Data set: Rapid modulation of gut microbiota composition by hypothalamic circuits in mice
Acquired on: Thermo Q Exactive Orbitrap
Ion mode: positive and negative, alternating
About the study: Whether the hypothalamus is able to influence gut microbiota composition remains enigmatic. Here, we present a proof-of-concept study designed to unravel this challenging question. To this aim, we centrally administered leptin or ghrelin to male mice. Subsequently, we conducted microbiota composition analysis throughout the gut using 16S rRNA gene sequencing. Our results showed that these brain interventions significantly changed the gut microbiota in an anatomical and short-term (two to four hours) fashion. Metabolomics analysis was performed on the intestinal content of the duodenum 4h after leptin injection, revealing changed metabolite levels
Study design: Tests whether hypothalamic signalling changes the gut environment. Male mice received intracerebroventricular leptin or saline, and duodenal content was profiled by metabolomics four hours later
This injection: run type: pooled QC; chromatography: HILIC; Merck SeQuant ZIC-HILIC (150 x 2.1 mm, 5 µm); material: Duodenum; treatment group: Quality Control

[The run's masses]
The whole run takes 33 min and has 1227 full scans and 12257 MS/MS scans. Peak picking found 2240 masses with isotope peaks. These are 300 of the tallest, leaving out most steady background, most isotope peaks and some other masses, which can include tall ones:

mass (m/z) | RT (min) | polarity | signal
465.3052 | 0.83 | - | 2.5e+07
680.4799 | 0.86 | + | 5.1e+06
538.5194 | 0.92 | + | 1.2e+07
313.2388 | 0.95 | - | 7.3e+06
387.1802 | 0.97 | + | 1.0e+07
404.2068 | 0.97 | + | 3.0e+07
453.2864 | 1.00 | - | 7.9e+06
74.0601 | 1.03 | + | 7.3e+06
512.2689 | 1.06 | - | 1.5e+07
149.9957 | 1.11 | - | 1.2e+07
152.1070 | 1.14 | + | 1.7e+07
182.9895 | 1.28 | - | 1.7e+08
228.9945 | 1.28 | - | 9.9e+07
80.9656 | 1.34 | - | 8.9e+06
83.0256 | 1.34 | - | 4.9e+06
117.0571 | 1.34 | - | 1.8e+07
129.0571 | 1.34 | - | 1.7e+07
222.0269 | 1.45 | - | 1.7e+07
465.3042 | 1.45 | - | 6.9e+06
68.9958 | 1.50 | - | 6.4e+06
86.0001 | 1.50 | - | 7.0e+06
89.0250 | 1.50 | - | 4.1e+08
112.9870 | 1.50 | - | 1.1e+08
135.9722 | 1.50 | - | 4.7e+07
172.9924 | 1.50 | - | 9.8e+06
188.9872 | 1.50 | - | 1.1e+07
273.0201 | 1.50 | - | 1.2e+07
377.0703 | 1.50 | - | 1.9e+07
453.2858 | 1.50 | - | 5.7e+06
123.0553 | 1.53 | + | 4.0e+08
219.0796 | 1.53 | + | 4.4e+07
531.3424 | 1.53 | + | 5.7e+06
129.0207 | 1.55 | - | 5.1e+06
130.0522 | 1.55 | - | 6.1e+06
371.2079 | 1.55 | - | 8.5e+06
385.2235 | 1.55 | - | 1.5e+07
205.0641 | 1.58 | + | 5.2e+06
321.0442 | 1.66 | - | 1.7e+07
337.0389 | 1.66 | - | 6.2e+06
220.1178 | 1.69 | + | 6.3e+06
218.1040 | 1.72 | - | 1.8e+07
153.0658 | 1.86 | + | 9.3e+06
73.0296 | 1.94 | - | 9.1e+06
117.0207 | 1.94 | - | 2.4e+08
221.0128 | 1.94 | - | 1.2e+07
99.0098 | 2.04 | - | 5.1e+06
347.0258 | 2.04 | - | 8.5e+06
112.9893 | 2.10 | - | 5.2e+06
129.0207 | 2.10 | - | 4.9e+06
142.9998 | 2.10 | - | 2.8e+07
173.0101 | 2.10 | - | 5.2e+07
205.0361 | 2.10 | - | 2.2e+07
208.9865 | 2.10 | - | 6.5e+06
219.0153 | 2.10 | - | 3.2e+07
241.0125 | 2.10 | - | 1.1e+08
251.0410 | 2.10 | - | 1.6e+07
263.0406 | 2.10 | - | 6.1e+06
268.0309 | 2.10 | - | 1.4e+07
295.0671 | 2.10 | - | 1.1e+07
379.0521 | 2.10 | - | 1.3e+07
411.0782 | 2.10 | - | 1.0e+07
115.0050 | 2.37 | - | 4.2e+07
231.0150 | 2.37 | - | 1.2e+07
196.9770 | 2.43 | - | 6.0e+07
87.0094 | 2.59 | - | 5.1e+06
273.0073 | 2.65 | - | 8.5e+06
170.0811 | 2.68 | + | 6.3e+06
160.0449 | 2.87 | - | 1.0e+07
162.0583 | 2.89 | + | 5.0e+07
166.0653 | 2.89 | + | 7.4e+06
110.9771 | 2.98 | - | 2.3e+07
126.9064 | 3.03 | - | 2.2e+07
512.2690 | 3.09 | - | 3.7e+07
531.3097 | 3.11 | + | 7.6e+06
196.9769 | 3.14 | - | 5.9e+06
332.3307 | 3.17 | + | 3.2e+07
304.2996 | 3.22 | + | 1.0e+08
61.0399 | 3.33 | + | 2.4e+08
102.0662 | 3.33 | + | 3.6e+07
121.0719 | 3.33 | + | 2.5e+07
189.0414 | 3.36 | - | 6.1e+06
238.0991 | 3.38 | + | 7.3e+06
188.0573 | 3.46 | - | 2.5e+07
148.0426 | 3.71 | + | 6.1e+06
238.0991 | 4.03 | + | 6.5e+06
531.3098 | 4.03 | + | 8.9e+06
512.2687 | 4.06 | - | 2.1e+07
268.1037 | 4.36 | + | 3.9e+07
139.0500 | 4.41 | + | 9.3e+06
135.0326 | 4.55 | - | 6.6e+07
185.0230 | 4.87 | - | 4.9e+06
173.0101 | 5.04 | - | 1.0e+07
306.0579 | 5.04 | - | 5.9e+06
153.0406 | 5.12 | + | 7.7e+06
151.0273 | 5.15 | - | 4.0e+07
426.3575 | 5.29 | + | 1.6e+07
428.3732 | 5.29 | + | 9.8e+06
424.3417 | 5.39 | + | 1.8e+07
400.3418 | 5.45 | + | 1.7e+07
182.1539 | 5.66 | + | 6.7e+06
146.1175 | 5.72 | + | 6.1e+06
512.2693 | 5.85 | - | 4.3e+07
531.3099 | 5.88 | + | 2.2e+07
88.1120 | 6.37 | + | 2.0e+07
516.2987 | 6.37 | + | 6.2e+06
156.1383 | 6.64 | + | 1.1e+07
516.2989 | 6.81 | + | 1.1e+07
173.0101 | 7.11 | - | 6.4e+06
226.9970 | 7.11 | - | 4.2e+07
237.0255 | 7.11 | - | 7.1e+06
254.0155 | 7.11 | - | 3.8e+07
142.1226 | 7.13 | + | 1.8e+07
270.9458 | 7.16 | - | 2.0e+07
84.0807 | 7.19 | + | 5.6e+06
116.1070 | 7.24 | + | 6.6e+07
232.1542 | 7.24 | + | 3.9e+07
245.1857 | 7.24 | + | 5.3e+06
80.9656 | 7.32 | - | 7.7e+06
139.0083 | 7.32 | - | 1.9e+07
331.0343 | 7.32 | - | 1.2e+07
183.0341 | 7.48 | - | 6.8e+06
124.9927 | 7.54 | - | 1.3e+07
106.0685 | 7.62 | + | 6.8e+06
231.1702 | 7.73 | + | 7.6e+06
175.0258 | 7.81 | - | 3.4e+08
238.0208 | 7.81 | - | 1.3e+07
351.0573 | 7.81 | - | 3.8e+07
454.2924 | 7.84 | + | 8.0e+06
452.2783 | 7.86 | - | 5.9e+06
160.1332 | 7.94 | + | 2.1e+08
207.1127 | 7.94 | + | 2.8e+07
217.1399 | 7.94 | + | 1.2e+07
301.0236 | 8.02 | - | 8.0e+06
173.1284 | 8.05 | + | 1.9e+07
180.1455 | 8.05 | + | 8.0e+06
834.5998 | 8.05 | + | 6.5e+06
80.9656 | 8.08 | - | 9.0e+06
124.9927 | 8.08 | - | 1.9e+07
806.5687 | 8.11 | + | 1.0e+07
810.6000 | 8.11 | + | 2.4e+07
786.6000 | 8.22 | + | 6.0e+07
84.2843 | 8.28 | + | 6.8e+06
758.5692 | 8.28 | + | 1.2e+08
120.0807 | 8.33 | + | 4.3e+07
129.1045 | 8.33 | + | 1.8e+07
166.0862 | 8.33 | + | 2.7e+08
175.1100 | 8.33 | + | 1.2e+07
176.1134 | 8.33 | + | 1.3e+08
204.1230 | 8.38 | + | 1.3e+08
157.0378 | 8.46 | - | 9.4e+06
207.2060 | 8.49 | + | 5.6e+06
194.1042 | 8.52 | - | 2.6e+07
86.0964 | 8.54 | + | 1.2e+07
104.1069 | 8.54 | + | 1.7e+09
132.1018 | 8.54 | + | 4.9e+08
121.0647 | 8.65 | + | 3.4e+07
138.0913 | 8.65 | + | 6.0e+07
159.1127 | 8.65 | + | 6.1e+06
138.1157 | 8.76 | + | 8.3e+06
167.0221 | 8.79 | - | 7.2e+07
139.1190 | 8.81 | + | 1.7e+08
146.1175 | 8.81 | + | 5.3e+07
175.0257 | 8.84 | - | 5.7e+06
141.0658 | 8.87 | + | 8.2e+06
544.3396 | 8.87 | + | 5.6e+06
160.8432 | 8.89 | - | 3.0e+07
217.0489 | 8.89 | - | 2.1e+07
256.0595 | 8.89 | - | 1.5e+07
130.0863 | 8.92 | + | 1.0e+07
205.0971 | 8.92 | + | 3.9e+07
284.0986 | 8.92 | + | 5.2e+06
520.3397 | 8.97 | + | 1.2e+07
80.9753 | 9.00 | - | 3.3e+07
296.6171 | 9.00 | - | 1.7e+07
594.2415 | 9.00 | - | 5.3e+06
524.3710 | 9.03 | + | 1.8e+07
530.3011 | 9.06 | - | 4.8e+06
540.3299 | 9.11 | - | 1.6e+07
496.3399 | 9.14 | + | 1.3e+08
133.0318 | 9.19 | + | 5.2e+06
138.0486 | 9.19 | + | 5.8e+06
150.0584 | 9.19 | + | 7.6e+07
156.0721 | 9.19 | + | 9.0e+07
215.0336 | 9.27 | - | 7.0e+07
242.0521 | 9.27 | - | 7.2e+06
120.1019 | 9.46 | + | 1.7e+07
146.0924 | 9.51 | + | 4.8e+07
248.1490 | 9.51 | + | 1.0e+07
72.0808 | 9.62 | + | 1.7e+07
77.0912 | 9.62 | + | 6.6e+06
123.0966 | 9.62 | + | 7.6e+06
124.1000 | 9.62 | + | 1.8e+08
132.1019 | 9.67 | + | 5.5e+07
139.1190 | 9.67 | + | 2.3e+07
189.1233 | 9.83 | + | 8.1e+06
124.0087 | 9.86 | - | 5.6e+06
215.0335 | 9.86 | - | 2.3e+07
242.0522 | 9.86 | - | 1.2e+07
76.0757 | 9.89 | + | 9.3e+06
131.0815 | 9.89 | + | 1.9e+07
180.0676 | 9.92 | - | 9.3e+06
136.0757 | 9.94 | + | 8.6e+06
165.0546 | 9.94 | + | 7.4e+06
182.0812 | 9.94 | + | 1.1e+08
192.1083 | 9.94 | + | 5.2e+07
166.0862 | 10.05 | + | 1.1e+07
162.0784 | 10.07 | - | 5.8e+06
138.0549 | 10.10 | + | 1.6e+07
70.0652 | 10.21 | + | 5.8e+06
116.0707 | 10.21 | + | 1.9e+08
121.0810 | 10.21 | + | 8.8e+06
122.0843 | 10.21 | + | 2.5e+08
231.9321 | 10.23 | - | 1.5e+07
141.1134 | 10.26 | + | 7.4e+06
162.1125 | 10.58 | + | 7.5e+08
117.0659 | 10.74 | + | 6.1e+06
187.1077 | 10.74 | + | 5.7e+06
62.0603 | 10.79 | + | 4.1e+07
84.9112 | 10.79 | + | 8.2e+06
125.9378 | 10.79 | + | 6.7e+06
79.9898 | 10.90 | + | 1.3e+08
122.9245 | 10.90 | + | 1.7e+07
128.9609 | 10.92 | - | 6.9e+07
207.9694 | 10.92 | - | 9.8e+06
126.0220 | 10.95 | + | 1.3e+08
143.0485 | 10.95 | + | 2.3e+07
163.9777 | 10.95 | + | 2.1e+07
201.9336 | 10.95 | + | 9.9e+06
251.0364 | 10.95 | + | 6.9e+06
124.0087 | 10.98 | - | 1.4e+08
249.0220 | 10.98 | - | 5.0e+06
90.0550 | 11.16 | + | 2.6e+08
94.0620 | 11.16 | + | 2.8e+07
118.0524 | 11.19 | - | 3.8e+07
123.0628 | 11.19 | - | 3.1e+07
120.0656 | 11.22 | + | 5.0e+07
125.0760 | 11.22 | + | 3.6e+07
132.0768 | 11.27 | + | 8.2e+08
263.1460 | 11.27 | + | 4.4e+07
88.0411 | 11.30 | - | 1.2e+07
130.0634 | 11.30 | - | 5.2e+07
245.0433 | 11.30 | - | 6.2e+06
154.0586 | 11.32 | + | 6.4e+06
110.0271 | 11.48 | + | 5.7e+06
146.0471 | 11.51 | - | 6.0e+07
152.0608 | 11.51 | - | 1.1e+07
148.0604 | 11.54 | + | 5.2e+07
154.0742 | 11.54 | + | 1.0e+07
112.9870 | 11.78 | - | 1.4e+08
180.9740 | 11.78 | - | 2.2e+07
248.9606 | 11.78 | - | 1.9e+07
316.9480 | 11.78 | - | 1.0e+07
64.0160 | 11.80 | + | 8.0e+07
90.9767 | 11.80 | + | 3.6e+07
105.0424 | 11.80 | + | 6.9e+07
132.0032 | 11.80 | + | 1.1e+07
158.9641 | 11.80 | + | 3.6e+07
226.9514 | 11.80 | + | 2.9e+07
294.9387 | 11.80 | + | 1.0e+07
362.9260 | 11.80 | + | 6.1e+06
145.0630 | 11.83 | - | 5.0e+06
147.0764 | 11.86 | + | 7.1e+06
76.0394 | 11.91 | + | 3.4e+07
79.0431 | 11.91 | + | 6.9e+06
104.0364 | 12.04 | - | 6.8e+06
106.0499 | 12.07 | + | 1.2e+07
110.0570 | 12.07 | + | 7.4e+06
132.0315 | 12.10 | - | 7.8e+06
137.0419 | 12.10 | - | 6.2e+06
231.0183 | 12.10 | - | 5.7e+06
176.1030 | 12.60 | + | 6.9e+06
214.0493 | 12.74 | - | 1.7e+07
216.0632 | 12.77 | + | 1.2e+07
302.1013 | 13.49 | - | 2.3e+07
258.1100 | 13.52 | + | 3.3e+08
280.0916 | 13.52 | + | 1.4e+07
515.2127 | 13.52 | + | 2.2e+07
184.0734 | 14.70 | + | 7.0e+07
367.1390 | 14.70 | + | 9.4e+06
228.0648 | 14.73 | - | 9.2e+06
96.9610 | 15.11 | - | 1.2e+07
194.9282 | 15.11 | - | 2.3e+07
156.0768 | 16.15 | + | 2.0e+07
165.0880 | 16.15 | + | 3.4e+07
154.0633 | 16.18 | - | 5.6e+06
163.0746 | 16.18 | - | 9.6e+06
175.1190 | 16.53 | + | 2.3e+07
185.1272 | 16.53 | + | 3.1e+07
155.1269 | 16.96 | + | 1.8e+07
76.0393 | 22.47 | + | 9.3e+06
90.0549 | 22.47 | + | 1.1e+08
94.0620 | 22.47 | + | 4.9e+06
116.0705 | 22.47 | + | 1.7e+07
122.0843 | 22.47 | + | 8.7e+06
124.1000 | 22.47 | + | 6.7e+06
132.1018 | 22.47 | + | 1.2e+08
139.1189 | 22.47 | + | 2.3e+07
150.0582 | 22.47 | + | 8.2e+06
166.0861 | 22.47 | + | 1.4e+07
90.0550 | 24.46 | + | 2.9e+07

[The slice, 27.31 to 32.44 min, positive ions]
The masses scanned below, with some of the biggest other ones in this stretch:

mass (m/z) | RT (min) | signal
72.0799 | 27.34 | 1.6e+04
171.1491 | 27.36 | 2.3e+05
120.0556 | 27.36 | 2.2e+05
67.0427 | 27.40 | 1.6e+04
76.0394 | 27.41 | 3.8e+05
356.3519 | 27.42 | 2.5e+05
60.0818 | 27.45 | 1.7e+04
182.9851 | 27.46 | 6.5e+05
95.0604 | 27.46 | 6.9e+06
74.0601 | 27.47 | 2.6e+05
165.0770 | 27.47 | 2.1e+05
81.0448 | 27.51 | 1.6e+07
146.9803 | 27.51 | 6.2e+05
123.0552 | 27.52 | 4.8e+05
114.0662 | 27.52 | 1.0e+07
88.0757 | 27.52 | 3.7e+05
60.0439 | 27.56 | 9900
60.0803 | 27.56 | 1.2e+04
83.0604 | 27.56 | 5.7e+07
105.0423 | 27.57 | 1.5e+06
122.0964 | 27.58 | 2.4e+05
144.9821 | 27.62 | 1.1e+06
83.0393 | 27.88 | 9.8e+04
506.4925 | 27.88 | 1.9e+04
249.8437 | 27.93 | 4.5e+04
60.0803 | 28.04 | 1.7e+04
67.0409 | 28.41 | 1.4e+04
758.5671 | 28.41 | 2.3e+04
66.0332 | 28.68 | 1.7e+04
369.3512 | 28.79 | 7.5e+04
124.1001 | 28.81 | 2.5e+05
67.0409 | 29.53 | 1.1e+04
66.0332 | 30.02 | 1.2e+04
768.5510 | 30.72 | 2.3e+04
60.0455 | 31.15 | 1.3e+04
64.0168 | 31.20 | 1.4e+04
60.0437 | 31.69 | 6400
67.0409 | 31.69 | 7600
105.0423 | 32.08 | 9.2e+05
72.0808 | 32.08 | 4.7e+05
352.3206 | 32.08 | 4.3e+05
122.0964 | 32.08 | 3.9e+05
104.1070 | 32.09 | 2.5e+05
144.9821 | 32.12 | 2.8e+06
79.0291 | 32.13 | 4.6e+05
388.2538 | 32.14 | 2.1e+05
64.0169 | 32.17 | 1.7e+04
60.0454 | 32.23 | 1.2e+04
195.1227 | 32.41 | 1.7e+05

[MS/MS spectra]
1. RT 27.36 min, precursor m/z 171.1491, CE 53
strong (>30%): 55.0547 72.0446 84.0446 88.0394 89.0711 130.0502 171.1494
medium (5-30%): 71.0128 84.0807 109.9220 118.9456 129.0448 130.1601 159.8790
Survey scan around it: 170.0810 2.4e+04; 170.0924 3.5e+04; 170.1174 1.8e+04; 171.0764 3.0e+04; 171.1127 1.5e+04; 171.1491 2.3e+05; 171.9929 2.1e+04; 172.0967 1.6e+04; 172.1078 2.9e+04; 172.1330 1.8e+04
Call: Ion C9H19N2O+, likely [M+H]+ of C9H18N2O; structure open. This scan alone may not settle the call. Confidence 0.80.
Candidates for C9H18N2O [M+H]+, with the chance of each:
0.31 3-Cyclohexyl-1,1-dimethylurea, CN(C)C(=O)NC1CCCCC1
0.03 N,N,4,4,6-pentamethyl-5,6-dihydro-1,3-oxazin-2-amine, CC1CC(C)(C)N=C(N(C)C)O1
0.66 something else

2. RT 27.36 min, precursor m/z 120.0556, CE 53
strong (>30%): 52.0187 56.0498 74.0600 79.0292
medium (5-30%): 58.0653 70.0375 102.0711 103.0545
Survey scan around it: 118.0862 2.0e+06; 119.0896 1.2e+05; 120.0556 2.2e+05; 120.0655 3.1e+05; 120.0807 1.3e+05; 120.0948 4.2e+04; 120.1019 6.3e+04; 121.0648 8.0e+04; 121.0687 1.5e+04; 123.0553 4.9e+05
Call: Ion formula C6H6N3+; adduct and structure open. This scan alone may not settle the call. The spectrum may be mixed.

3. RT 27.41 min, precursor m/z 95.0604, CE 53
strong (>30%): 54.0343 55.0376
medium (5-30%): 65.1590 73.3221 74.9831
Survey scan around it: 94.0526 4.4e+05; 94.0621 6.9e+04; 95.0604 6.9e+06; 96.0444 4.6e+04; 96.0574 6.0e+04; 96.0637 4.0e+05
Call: Best ion formula, uncertain: C5H7N2+. Some main peaks are unassigned, so the spectrum may be mixed.

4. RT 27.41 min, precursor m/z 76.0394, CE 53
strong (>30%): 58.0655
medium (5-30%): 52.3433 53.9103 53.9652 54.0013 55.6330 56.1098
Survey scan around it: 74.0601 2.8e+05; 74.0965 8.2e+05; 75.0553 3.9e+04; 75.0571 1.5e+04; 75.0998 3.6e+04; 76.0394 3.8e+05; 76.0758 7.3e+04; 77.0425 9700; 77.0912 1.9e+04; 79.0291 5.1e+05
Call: Best ion formula, uncertain: C2H6NO2+. Some main peaks are unassigned, so the spectrum may be mixed.

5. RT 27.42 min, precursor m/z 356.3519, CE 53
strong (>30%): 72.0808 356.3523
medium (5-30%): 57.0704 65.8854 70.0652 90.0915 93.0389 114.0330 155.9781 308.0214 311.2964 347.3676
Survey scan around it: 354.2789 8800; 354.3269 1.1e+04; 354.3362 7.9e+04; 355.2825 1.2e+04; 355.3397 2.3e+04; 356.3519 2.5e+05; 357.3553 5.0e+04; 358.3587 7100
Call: Ion C22H46NO2+, likely [M+H]+ of C22H45NO2; structure open. Confidence 0.85. Likely class: Fatty Acyls. This scan alone may not settle the call.
Candidates for C22H45NO2 [M+H]+, with the chance of each:
0.15 2-(dimethylamino)ethyl octadecanoate, CCCCCCCCCCCCCCCCCC(=O)OCCN(C)C
0.85 something else

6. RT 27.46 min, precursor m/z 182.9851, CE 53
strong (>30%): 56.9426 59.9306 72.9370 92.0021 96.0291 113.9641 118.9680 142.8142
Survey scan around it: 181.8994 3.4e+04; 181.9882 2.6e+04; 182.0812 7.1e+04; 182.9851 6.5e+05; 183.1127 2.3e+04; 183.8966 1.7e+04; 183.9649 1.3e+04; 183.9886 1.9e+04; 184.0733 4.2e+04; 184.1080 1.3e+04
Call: Likely inorganic or metal-containing ion. Confidence 0.80.

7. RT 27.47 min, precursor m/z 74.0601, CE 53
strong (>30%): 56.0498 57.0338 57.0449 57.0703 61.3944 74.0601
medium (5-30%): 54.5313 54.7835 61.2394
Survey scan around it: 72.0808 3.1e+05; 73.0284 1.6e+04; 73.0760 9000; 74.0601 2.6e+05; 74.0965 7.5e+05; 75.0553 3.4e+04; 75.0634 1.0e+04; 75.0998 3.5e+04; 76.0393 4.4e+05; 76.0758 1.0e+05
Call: Fragment formulas: 57.0338 C3H5O+, 56.0498 C3H6N+. Ion C3H8NO+, likely [M+H]+ of C3H7NO; structure open. The spectrum may be mixed.

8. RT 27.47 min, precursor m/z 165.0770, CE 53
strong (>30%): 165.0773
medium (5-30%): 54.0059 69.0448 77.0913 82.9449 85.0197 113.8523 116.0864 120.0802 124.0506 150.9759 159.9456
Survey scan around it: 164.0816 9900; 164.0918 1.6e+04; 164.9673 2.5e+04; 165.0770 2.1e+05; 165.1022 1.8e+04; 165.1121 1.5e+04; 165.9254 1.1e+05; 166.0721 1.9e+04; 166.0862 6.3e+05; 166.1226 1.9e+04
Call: Ion formula C7H9N4O+; adduct and structure open. This scan alone may not settle the call.

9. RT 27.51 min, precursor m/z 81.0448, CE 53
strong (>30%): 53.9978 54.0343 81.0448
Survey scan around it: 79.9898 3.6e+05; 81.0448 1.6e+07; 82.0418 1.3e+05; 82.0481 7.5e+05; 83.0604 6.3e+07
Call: Best ion formula, uncertain: C4H5N2+. Confidence 0.77.
Candidates for C4H4N2 [M+H]+, with the chance of each:
0.35 Pyrimidine, c1cncnc1
0.08 Pyrazine, c1cnccn1
0.04 Pyridazine, c1ccnnc1
0.53 something else

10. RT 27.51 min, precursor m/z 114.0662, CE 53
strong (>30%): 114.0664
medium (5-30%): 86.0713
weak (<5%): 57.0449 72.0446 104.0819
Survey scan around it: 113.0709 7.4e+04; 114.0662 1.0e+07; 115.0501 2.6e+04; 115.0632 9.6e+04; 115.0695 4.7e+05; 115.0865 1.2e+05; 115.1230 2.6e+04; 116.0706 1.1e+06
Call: [M+H]+ of C4H7N3O, probably Creatinine, CN1CC(=O)NC1=N. Confidence 0.71.
Candidates, with the chance of each:
0.71 Creatinine, CN1CC(=O)NC1=N as [M+H]+
0.05 Creatine, CN(CC(=O)O)C(=N)N as [M+H-H2O]+
0.24 something else

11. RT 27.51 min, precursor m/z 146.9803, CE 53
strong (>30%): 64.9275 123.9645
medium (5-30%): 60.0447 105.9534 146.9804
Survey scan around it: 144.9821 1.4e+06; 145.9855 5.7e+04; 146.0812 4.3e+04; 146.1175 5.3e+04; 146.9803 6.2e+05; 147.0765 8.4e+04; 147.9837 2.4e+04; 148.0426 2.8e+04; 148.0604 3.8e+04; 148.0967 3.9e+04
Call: Likely inorganic or metal-containing ion. Confidence 0.80.

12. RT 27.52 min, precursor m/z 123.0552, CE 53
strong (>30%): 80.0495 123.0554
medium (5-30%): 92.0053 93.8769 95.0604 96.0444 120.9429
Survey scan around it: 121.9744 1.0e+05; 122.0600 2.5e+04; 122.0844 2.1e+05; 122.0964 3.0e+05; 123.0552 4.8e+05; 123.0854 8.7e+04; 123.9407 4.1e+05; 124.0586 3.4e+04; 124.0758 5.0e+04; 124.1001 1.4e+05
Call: Fragments: 96.0444 C5H6NO+, 95.0604 C5H7N2+, 80.0495 C5H6N+. [M+H]+ of C6H6N2O, probably Nicotinamide, NC(=O)c1cccnc1. Confidence 0.88. Likely class: Pyridines and derivatives.
Candidates for C6H6N2O [M+H]+, with the chance of each:
0.88 Nicotinamide, NC(=O)c1cccnc1
0.04 Isonicotinamide, NC(=O)c1ccncc1
0.08 something else

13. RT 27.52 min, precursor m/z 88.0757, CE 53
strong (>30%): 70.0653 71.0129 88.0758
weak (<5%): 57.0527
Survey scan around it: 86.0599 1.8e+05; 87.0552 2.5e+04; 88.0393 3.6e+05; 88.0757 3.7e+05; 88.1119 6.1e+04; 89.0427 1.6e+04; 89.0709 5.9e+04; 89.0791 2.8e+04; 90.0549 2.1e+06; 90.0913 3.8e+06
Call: Ion C4H10NO+, likely [M+H]+ of C4H9NO; structure open. The spectrum may be mixed.

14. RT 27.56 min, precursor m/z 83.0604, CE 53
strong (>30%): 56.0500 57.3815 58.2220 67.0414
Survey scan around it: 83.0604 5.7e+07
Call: Ion C4H7N2+, likely [M+H]+ of C4H6N2; structure open. This scan alone may not settle the call. Confidence 0.76.
Candidates for C4H6N2 [M+H]+, with the chance of each:
0.15 Fomepizole, Cc1cn[nH]c1
0.03 1-Methylimidazole, Cn1ccnc1
0.82 something else

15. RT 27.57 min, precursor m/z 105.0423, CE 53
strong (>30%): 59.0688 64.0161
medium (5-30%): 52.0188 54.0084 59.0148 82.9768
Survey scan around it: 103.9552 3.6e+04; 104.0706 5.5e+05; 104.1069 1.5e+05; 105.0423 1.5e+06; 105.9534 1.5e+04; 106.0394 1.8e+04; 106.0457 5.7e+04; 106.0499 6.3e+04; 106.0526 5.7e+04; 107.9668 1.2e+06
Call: Best ion formula, uncertain: C4H6N2Na+. This scan alone may not settle the call. Confidence 0.75.

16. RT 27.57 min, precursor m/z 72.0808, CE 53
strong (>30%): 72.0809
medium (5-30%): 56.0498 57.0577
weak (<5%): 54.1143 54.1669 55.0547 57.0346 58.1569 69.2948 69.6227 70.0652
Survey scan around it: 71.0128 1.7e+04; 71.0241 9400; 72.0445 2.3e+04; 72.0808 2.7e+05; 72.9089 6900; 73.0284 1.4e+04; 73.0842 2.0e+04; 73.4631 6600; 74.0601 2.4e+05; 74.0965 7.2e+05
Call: Fragments: 56.0498 C3H6N+, 55.0547 C4H7+. Ion formula C4H10N+; adduct and structure open. Possibly formed in the source. Confidence 1.00.

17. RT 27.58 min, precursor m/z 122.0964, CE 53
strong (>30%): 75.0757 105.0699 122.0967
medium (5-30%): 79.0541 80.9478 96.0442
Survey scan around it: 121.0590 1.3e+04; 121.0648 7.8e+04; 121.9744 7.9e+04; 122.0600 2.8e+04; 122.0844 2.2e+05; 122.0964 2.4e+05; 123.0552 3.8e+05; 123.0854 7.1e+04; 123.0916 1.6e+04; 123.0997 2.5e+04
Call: Fragment formulas: 105.0699 C8H9+, 79.0541 C6H7+. Ion formula C8H12N+; adduct and structure open. The spectrum may be mixed.

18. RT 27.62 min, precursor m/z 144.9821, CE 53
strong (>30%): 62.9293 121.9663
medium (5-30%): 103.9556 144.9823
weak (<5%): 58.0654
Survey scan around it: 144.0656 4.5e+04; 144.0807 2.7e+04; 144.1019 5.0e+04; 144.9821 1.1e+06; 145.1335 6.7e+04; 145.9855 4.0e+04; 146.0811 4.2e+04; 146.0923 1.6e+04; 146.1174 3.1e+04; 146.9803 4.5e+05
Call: Likely inorganic or metal-containing ion. Confidence 0.80.

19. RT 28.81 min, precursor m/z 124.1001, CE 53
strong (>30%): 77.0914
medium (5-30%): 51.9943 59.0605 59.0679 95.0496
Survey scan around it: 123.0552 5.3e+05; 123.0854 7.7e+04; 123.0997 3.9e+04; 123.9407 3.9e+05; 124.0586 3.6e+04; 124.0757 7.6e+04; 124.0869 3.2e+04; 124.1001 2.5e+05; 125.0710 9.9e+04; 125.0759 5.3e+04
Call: No annotation. The spectrum may be mixed.

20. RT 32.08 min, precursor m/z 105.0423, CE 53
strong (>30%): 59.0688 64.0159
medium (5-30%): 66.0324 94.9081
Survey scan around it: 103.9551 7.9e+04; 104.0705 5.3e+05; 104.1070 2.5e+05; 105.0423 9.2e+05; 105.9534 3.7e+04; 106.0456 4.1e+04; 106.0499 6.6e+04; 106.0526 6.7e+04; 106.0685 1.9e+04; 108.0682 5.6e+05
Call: Best ion formula, uncertain: C4H6N2Na+. This scan alone may not settle the call. Confidence 0.75.

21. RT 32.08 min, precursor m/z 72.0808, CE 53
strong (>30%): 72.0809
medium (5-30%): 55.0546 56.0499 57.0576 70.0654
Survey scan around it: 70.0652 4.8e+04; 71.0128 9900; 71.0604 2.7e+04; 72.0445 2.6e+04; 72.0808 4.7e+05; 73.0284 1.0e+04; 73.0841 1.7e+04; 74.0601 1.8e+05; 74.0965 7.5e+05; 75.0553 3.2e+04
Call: Assigned product ions: 56.0499 C3H6N+, 55.0546 C4H7+. Ion formula C4H10N+; adduct and structure open. Possibly formed in the source. Confidence 1.00.

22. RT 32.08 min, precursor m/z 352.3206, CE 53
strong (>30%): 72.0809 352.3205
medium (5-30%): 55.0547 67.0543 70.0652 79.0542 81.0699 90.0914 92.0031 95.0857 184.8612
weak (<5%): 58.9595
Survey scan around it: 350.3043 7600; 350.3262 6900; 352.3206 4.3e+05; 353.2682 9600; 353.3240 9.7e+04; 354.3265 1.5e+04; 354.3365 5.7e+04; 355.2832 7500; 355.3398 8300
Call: Peaks explained: 81.0699 C6H9+, 72.0809 C4H10N+, 67.0543 C5H7+. Tentatively 2-(dimethylamino)ethyl (9Z,12Z)-octadeca-9,12-dienoate, CCCCCC=CCC=CCCCCCCCC(=O)OCCN(C)C or a related isomer (C22H41NO2, [M+H]+). Confidence 0.55. Likely class: Fatty Acyls.

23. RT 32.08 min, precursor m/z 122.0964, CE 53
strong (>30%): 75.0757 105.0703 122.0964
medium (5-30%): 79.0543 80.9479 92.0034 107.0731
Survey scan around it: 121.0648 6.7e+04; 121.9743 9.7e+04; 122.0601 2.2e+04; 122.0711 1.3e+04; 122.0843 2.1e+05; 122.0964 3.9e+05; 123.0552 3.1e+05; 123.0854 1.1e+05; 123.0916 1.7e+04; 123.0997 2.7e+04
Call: Assigned ions: 105.0703 C8H9+, 79.0543 C6H7+. Ion formula C8H12N+; adduct and structure open.

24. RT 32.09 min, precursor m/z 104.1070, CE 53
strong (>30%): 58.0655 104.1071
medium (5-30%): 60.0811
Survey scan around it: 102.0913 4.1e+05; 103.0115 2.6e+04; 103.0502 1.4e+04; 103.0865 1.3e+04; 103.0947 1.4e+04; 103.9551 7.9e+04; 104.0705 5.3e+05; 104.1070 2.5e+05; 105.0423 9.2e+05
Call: Peaks explained: 60.0811 C3H10N+, 58.0655 C3H8N+. Tentatively Choline, C[N+](C)(C)CCO (C5H14NO, [M]+). Confidence 0.68. Likely class: Organonitrogen compounds. The spectrum may be mixed.
Candidates for C5H14NO [M]+, with the chance of each:
0.68 Choline, C[N+](C)(C)CCO
0.32 something else

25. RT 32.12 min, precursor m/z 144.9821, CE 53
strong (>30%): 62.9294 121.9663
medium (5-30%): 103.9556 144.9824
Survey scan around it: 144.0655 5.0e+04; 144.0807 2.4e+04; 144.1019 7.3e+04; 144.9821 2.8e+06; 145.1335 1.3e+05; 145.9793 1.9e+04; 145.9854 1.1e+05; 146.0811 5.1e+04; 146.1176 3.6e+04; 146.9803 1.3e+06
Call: Likely inorganic or metal-containing ion. Confidence 0.80.

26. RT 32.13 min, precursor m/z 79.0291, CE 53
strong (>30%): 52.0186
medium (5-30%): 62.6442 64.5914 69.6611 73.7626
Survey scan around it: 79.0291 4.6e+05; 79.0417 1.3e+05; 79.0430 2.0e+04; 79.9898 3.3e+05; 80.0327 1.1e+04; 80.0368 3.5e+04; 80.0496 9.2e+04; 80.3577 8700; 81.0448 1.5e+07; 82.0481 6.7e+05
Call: Ion C4H3N2+, likely [M+H]+ of C4H2N2; structure open. This scan alone may not settle the call. Confidence 0.78.

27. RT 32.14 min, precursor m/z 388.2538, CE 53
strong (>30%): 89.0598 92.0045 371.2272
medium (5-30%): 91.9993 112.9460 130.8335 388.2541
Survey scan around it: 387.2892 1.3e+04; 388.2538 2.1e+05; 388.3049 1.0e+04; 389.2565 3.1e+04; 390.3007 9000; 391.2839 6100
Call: [M+NH4]+ of C16H34O9, probably Octaethylene glycol, OCCOCCOCCOCCOCCOCCOCCOCCO. This scan alone may not settle the call. Confidence 0.75.
Candidates for C16H34O9 [M+NH4]+, with the chance of each:
0.75 Octaethylene glycol, OCCOCCOCCOCCOCCOCCOCCOCCO
0.25 something else

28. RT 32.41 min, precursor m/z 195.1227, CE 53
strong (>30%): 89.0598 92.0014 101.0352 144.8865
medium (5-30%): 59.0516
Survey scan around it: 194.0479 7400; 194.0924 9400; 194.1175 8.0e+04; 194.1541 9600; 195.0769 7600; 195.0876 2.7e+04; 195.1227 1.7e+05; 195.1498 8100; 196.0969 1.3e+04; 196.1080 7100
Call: Ion C8H19O5+, likely [M+H]+ of C8H18O5; structure open.

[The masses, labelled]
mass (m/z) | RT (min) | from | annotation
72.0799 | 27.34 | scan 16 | C4H10N+
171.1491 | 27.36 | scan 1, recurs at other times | probably C9H18N2O [M+H]+ (perhaps background, or a peak's tail)
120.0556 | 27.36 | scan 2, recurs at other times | probably C6H6N3+ (the spectrum may be mixed) (perhaps background, or a peak's tail)
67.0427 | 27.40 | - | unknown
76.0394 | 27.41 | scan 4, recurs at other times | tentatively C2H6NO2+ (the spectrum may be mixed) (perhaps background, or a peak's tail)
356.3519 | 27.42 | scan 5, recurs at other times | probably C22H45NO2 [M+H]+ (perhaps background, or a peak's tail)
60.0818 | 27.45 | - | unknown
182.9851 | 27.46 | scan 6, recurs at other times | probably an inorganic or metal-containing ion (perhaps background, or a peak's tail)
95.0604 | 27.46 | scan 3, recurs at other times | tentatively C5H7N2+ (the spectrum may be mixed) (perhaps background, or a peak's tail)
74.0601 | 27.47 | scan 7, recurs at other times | probably C3H7NO [M+H]+ (the spectrum may be mixed) (perhaps background, or a peak's tail)
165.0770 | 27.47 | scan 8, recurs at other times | probably C7H9N4O+ (perhaps background, or a peak's tail)
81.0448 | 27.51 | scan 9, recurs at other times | tentatively C4H5N2+ (perhaps background, or a peak's tail)
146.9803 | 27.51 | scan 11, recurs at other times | probably an inorganic or metal-containing ion (perhaps background, or a peak's tail)
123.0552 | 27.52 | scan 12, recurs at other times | likely Nicotinamide, C6H6N2O [M+H]+ (perhaps background, or a peak's tail)
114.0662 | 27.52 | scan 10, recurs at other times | likely Creatinine, C4H7N3O [M+H]+ (perhaps background, or a peak's tail)
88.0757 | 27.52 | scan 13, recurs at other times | probably C4H9NO [M+H]+ (the spectrum may be mixed) (perhaps background, or a peak's tail)
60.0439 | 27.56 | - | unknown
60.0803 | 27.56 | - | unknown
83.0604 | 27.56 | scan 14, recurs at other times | probably C4H6N2 [M+H]+ (perhaps background, or a peak's tail)
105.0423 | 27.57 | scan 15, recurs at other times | tentatively C4H6N2Na+ (perhaps background, or a peak's tail)
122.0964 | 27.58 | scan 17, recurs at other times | probably C8H12N+ (the spectrum may be mixed) (perhaps background, or a peak's tail)
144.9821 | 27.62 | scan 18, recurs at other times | probably an inorganic or metal-containing ion (perhaps background, or a peak's tail)
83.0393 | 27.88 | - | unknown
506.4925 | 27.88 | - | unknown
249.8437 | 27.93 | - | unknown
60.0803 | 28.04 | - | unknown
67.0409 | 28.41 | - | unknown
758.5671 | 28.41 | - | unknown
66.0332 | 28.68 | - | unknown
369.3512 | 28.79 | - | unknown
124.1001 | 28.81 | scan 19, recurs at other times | unknown (perhaps background, or a peak's tail)
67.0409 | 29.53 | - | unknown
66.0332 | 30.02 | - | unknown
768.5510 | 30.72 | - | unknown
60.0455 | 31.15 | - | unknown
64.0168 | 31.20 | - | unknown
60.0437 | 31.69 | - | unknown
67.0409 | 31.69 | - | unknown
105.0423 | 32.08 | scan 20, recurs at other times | tentatively C4H6N2Na+ (perhaps background, or a peak's tail)
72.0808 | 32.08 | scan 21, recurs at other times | C4H10N+ (perhaps background, or a peak's tail)
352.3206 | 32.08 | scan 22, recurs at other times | tentatively 2-(dimethylamino)ethyl (9Z,12Z)-octadeca-9,12-dienoate or an isomer, C22H41NO2 [M+H]+ (perhaps background, or a peak's tail)
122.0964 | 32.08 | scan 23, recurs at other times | probably C8H12N+ (perhaps background, or a peak's tail)
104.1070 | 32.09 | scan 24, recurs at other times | tentatively Choline, C5H14NO [M]+ (the spectrum may be mixed) (perhaps background, or a peak's tail)
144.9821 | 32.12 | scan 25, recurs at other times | probably an inorganic or metal-containing ion (perhaps background, or a peak's tail)
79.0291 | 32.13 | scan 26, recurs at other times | probably C4H2N2 [M+H]+ (perhaps background, or a peak's tail)
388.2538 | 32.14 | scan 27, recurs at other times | likely Octaethylene glycol, C16H34O9 [M+NH4]+, usually a lab contaminant (perhaps background, or a peak's tail)
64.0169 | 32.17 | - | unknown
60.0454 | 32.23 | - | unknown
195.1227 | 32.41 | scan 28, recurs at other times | probably C8H18O5 [M+H]+ (perhaps background, or a peak's tail)